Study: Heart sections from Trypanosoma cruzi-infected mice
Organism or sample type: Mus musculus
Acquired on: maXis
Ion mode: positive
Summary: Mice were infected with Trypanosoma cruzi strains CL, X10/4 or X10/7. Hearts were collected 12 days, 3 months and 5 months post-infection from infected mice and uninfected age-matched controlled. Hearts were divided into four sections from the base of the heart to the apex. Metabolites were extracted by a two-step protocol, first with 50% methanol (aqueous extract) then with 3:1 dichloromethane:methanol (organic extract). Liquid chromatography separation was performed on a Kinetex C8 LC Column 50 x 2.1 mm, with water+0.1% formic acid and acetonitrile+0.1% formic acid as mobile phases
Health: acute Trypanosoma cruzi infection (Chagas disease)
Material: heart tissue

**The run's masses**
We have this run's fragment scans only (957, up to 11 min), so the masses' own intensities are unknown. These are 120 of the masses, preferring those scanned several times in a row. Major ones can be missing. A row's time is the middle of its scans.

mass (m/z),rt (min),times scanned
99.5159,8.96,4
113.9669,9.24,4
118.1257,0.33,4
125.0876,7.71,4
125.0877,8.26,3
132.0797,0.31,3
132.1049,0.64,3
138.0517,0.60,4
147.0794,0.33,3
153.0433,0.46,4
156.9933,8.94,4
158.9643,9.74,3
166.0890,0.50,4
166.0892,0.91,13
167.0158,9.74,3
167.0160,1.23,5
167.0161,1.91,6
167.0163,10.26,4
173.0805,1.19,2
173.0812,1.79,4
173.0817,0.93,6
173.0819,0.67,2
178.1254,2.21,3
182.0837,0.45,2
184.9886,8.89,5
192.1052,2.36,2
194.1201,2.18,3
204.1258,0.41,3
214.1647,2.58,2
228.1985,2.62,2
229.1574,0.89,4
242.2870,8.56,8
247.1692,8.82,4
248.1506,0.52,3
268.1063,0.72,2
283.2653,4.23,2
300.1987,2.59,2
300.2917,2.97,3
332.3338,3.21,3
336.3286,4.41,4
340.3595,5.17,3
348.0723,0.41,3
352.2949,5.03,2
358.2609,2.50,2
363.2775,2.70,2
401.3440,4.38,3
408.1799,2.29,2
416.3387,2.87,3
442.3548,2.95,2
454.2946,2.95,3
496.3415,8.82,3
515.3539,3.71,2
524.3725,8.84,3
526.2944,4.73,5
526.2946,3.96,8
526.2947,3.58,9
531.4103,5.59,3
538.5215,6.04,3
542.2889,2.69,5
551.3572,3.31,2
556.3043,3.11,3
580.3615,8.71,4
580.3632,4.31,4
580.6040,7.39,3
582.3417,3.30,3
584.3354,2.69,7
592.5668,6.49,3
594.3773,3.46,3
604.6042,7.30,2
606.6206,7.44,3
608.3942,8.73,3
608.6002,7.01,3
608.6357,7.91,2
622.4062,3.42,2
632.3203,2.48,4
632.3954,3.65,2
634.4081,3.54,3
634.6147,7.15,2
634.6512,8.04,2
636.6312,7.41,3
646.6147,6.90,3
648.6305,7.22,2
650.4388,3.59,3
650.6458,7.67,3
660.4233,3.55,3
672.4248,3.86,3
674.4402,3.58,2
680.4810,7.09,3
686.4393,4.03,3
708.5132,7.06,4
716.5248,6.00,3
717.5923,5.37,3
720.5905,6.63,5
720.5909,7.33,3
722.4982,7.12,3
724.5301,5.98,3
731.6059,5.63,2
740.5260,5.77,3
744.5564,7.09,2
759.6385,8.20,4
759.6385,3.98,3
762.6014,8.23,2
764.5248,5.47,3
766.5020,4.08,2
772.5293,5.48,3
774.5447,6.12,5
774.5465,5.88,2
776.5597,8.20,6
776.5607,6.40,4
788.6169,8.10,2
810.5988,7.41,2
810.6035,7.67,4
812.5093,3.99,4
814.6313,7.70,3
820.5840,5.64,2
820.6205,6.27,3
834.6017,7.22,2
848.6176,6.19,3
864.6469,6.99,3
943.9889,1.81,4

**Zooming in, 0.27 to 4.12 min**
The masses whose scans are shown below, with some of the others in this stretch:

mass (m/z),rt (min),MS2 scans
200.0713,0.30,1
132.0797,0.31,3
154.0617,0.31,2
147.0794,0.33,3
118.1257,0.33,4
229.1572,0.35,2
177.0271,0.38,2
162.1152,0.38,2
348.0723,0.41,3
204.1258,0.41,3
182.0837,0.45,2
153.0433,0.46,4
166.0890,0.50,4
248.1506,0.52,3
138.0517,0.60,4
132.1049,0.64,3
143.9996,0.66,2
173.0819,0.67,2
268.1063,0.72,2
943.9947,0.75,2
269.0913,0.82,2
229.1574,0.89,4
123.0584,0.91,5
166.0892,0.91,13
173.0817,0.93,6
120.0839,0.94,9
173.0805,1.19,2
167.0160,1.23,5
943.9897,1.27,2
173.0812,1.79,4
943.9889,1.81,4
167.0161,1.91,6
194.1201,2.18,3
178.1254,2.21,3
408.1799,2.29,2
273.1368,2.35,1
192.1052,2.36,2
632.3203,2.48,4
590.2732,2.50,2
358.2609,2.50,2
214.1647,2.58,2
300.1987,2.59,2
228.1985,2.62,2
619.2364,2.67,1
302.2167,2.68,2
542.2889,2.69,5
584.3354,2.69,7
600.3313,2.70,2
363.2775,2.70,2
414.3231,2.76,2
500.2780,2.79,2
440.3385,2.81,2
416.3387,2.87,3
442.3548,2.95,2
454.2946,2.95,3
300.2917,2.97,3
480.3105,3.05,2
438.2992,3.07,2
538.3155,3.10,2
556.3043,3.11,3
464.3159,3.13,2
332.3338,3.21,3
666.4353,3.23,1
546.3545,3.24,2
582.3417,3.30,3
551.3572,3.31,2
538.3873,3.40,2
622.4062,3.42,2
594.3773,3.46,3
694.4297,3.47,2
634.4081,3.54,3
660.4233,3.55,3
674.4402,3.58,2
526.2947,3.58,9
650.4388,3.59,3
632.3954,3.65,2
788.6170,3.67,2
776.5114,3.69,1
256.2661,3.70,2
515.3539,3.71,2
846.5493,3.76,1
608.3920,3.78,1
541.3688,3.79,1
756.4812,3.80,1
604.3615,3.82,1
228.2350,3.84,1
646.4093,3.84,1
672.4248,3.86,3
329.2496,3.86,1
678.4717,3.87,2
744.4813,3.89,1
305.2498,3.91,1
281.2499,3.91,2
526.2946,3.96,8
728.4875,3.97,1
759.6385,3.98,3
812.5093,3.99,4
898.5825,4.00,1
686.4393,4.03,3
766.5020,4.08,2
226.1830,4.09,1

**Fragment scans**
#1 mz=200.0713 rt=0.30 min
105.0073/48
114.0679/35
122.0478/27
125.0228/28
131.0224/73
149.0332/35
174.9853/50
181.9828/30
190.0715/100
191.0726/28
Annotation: Formula: undetermined. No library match.

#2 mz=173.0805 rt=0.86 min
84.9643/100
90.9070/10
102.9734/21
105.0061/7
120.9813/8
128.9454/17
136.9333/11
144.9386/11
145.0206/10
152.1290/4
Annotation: Reads as inorganic or metal-containing ion. Estimated probability 0.80.

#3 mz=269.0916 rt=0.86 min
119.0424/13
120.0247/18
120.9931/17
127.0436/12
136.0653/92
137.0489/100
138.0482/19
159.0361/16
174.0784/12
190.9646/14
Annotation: Composition C10H13N4O5+; not identified further. A better scan would help confirm this. Much of the strong signal is not assigned to this ion.

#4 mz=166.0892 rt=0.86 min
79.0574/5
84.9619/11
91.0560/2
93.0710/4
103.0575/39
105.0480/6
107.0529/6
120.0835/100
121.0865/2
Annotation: Neutral losses: CH2O2 to 120.0835. Candidate ion formulas, none certain: C6H16NO2S+ 0.66. The first would be C6H15NO2S as [M+H]+. If C6H16NO2S+: fragment formulas: 120.0835 C5H14NS+, 107.0529 C4H11OS+, 103.0575 C5H11S+. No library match.

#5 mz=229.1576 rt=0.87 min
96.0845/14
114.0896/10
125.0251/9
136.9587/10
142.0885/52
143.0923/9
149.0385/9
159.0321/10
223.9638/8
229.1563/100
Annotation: Composition C11H21N2O3+; not identified further. A better scan would help confirm this.

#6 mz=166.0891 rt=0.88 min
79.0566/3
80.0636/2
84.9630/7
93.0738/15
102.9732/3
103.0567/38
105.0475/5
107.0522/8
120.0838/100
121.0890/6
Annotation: Neutral losses: CH2O2 to 120.0838. Candidate ion formulas, none certain: C6H16NO2S+ 0.26. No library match.

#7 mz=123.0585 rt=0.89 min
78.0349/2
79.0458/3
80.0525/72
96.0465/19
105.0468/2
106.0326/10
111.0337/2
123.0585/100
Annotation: Neutral losses: NH3 to 106.0326, HCN to 96.0465, HNCO to 80.0525. Formula: undetermined. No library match.

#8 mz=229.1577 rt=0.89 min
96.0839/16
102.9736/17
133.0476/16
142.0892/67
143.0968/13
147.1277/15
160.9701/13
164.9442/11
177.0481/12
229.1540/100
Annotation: Composition C11H21N2O3+; not identified further. A better scan would help confirm this. Much of the strong signal is not assigned to this ion.

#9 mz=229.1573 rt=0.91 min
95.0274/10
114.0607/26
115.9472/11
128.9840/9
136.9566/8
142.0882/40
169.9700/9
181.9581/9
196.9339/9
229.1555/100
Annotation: Composition C11H21N2O3+; not identified further. A better scan would help confirm this.

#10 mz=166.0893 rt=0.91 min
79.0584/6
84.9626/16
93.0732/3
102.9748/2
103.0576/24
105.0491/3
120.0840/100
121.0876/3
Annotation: Neutral losses: CH2O2 to 120.0840. Candidate ion formulas, none certain: C6H16NO2S+ 0.50. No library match.

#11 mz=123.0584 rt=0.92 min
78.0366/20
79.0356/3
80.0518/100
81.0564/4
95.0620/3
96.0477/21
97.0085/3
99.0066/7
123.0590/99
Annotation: Neutral losses: HCN to 96.0477, HNCO to 80.0518, CH3NO to 78.0366. Formula: undetermined. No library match.

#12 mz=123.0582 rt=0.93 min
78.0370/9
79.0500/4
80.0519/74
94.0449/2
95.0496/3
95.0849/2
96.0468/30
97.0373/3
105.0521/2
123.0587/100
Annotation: Neutral losses: HCN to 96.0468, HNCO to 80.0519, CH3NO to 78.0370. Formula: undetermined. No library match.

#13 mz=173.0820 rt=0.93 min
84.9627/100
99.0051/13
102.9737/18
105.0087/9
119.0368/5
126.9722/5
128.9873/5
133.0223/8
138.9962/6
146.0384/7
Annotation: Reads as inorganic or metal-containing ion. Estimated probability 0.80.

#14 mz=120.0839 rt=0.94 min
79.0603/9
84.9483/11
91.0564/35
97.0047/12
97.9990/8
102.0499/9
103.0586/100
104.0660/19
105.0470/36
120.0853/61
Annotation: Composition C5H14NS+; not identified further. A better scan would help confirm this. Estimated probability 0.97.
Peaks:
m/z 91.0564 C4H11S+ loss of CH3N
m/z 103.0586 C5H11S+ loss of NH3
m/z 120.0853 C5H14NS+ (precursor)

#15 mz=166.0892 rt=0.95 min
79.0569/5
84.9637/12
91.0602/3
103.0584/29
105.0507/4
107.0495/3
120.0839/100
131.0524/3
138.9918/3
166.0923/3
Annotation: Neutral losses: CH2O2 to 120.0839. Candidate ion formulas, none certain: C6H16NO2S+ 0.69. The first would be C6H15NO2S as [M+H]+. If C6H16NO2S+: fragments: 120.0839 C5H14NS+, 103.0584 C5H11S+. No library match.

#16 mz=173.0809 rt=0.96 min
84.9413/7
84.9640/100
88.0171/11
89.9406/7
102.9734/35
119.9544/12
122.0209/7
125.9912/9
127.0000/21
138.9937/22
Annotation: Best ion formula, uncertain: C8H13O4+. A better scan would help confirm this. Much of the strong signal is not assigned to this ion.

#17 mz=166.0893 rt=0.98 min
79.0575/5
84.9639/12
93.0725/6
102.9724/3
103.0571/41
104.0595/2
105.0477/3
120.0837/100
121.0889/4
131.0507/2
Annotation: Neutral losses: CH2O2 to 120.0837. Candidate ion formulas, none certain: C6H16NO2S+ 0.18. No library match.

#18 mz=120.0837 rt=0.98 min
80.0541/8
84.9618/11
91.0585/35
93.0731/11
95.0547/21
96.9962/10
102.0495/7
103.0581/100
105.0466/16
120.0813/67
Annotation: Neutral losses: NH3 to 103.0581, HCN to 93.0731. Candidate ion formulas, none certain: C5H14NS+ 0.69. The first would be C5H13NS as [M+H]+. If C5H14NS+: assigned product ions: 103.0581 C5H11S+, 91.0585 C4H11S+. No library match.

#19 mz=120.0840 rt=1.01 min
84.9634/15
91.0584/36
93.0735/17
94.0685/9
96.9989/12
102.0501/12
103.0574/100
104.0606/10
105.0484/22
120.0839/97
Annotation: Composition C5H14NS+; not identified further. A better scan would help confirm this. Estimated probability 0.98.
Peaks:
m/z 91.0584 C4H11S+ loss of CH3N
m/z 103.0574 C5H11S+ loss of NH3
m/z 120.0839 C5H14NS+ (precursor)

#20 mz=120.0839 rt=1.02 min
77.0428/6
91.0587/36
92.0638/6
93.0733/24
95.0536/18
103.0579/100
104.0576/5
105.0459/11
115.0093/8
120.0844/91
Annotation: Composition C5H14NS+; not identified further. A better scan would help confirm this. Estimated probability 0.98.
Peaks:
m/z 77.0428 C3H9S+ loss of C2H5N
m/z 91.0587 C4H11S+ loss of CH3N
m/z 103.0579 C5H11S+ loss of NH3
m/z 120.0844 C5H14NS+ (precursor)

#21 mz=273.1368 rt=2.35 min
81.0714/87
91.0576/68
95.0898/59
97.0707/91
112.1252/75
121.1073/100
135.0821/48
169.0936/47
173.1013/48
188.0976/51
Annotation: By mass alone: 81.0714 C6H9+. Formula: undetermined. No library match.

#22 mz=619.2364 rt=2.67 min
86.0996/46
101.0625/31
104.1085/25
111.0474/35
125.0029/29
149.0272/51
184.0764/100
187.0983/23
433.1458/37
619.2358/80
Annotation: By mass alone: 104.1085 C5H14NO+. Commonly read as 104.1085 (choline), though other structures fit. Formula: undetermined. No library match.

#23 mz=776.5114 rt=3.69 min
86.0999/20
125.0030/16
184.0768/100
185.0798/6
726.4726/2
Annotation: Best ion formula, uncertain: C40H75NO11P+. Estimated probability 0.64. Class: Glycerophospholipids.
Chance of each structure for C40H74NO11P [M+H]+:
CCCCCCCCCCCCCC(=O)OCC(COP(=O)([O-])OCC[N+](C)(C)C)OC(=O)CC=CCC1C(O)CC(O)C1C=CC(O)CCCCC, p=0.07
CCCCCCCCCCCCCC(=O)OC(COC(=O)CC=CCC1C(O)CC(O)C1C=CC(O)CCCCC)COP(=O)([O-])OCC[N+](C)(C)C, p=0.05
other, p=0.88

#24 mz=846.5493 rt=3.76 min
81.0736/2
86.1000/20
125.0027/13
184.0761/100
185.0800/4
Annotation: Tentatively the lipid PC 36:4;O4 (C44H80NO12P, [M+H]+). Estimated probability 0.51.

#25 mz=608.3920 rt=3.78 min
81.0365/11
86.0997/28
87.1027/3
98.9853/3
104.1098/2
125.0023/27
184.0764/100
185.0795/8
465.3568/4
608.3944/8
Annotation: Tentatively the lipid PC 22:1;O (C30H58NO9P, [M+H]+). Estimated probability 0.63.

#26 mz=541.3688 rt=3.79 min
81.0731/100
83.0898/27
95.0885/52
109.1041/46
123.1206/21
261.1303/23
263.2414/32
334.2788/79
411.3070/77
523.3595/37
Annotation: Likely formula C29H52N2O5S ([M+H]+, ion C29H53N2O5S+).

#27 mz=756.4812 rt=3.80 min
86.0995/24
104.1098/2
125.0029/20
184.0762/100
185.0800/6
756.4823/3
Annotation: Likely the lipid PS 34:4 (C40H70NO10P, [M+H]+). Estimated probability 0.79.

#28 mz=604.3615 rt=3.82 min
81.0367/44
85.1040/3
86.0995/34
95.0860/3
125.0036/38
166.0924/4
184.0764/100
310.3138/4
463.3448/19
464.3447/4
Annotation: Best ion formula, uncertain: C28H56NNaO9P+. This ion alone may not settle the call. Estimated probability 0.50.

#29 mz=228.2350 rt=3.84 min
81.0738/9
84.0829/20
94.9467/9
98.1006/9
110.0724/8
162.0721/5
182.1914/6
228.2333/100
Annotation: Best ion formula, uncertain: C14H30NO+. A better scan would help confirm this.

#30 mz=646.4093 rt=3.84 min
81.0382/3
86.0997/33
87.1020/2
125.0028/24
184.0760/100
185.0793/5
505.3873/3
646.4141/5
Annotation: Best ion formula, uncertain: C33H61NO9P+.

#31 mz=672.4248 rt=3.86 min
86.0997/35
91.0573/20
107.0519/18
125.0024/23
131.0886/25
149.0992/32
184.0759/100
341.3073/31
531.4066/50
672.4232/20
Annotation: Best ion formula, uncertain: C35H63NO9P+. Estimated probability 0.76. Class: Glycerophospholipids.
Peaks:
m/z 341.3073 C21H41O3+
m/z 531.4066 C33H55O5+
m/z 672.4232 C35H63NO9P+ (precursor)

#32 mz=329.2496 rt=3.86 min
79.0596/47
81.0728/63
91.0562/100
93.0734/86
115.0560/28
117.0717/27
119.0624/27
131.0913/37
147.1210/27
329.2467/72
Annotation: Best ion formula, uncertain: C22H33O2+. Much of the strong signal is not assigned to this ion.

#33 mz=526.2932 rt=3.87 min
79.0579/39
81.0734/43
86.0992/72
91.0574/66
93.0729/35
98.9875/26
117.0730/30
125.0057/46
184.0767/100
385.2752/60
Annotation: Composition C27H45NO7P+; not identified further. A better scan would help confirm this. Much of the strong signal is not assigned to this ion.

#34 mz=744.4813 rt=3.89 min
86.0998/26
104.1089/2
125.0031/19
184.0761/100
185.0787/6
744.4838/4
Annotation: Likely the lipid PS 33:3 (C39H70NO10P, [M+H]+). Estimated probability 0.90.

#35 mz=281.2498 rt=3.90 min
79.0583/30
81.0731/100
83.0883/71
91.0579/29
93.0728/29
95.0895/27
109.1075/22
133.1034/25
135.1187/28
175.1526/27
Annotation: Best ion formula, uncertain: C18H33O2+. Much of the strong signal is not assigned to this ion.

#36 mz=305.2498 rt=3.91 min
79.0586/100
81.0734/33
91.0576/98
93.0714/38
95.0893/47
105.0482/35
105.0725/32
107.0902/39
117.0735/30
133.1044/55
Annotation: Composition C20H33O2+; not identified further. Much of the strong signal is not assigned to this ion.

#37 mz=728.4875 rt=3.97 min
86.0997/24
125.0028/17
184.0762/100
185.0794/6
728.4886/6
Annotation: Candidate ion formulas, none certain: C39H71NO9P+ 0.09. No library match.

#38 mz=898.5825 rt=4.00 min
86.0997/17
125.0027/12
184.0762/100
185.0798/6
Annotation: Tentatively the lipid PC 44:11;O (C52H82NO9P, [M+H]+). The selected precursor is its M+2 isotope peak. Estimated probability 0.57.

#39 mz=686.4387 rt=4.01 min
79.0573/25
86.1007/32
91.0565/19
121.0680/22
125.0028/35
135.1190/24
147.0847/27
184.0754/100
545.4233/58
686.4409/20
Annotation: Best ion formula, uncertain: C36H65NO9P+. A better scan would help confirm this.

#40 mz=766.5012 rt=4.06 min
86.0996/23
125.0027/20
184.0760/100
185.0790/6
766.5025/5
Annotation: Tentatively the lipid PC 34:6;O (C42H72NO9P, [M+H]+). Estimated probability 0.67.

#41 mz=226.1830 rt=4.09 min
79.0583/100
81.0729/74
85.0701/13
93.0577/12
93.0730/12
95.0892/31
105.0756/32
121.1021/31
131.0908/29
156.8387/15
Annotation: Composition C13H24NO2+; not identified further. A better scan would help confirm this. Much of the strong signal is not assigned to this ion.

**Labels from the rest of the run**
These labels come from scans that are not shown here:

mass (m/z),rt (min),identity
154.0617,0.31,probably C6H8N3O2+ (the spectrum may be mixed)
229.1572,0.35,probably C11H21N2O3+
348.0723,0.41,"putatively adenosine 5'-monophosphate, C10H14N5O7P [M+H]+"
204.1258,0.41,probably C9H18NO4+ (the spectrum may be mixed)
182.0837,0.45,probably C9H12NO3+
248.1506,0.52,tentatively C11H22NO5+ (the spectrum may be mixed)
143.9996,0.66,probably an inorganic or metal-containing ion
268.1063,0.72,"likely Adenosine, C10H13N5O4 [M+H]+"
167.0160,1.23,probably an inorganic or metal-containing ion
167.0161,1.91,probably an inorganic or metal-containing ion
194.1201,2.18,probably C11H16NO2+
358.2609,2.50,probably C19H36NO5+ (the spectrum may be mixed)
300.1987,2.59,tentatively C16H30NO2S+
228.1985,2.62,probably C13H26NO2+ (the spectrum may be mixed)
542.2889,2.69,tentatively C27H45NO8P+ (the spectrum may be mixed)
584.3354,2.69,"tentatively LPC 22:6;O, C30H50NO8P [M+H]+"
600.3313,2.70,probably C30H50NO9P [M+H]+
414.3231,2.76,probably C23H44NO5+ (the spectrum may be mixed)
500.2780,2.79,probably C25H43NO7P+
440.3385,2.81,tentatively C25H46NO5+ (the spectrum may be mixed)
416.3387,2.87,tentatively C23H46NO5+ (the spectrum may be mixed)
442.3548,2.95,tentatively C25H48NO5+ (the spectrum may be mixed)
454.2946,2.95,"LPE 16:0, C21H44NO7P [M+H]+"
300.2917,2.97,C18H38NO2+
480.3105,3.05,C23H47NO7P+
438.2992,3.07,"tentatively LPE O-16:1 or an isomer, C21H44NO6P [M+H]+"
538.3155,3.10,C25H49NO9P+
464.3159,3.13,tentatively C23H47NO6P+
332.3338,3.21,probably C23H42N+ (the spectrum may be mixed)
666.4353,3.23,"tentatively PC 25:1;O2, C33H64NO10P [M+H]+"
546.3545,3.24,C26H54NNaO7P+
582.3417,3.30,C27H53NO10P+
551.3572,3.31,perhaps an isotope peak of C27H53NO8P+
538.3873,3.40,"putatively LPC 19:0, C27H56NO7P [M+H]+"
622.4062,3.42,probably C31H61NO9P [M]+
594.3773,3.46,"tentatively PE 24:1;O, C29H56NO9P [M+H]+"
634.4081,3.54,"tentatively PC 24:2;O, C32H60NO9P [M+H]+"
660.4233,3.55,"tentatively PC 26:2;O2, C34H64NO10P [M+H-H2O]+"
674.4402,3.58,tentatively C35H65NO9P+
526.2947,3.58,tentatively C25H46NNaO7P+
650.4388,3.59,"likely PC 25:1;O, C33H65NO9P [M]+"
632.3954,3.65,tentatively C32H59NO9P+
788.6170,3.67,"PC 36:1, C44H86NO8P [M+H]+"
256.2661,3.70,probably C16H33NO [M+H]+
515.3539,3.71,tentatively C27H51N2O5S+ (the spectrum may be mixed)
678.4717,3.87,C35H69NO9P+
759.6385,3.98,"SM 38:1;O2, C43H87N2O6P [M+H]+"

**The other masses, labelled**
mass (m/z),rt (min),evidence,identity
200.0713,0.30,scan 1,unknown
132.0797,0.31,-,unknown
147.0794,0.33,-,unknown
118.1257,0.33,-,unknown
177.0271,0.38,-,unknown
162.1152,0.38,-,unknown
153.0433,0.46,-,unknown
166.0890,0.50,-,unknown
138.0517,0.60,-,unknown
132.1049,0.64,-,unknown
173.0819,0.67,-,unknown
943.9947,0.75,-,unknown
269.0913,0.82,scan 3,probably C10H13N4O5+ (the spectrum may be mixed)
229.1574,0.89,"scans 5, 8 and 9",probably C11H21N2O3+
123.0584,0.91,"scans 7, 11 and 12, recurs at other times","unknown (perhaps background, or a peak's tail)"
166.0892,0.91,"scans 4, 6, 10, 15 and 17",unknown
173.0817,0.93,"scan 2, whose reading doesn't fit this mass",unknown
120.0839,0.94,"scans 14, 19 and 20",probably C5H14NS+
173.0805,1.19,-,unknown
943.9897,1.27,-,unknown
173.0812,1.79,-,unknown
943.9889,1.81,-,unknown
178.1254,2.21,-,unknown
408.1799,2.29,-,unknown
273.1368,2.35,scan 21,unknown
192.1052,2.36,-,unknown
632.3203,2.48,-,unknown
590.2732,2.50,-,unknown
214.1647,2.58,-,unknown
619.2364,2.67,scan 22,unknown
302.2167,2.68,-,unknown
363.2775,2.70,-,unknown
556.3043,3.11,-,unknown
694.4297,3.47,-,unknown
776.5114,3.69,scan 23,tentatively C40H75NO11P+
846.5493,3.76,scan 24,"tentatively PC 36:4;O4, C44H80NO12P [M+H]+"
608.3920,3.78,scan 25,"tentatively PC 22:1;O, C30H58NO9P [M+H]+"
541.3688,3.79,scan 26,probably C29H52N2O5S [M+H]+
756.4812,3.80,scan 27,"likely PS 34:4, C40H70NO10P [M+H]+"
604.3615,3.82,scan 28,tentatively C28H56NNaO9P+
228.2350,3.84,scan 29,tentatively C14H30NO+
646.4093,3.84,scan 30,tentatively C33H61NO9P+
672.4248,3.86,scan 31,tentatively C35H63NO9P+
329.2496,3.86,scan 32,tentatively C22H33O2+ (the spectrum may be mixed)
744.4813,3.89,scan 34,"likely PS 33:3, C39H70NO10P [M+H]+"
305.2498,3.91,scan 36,probably C20H33O2+ (the spectrum may be mixed)
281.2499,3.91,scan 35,tentatively C18H33O2+ (the spectrum may be mixed)
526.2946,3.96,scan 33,probably C27H45NO7P+ (the spectrum may be mixed)
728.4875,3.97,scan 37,unknown
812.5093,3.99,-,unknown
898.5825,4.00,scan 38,perhaps an isotope peak of C52H83NO9P+
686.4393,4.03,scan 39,tentatively C36H65NO9P+
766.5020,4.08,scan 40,"tentatively PC 34:6;O, C42H72NO9P [M+H]+"
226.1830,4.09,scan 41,probably C13H24NO2+ (the spectrum may be mixed)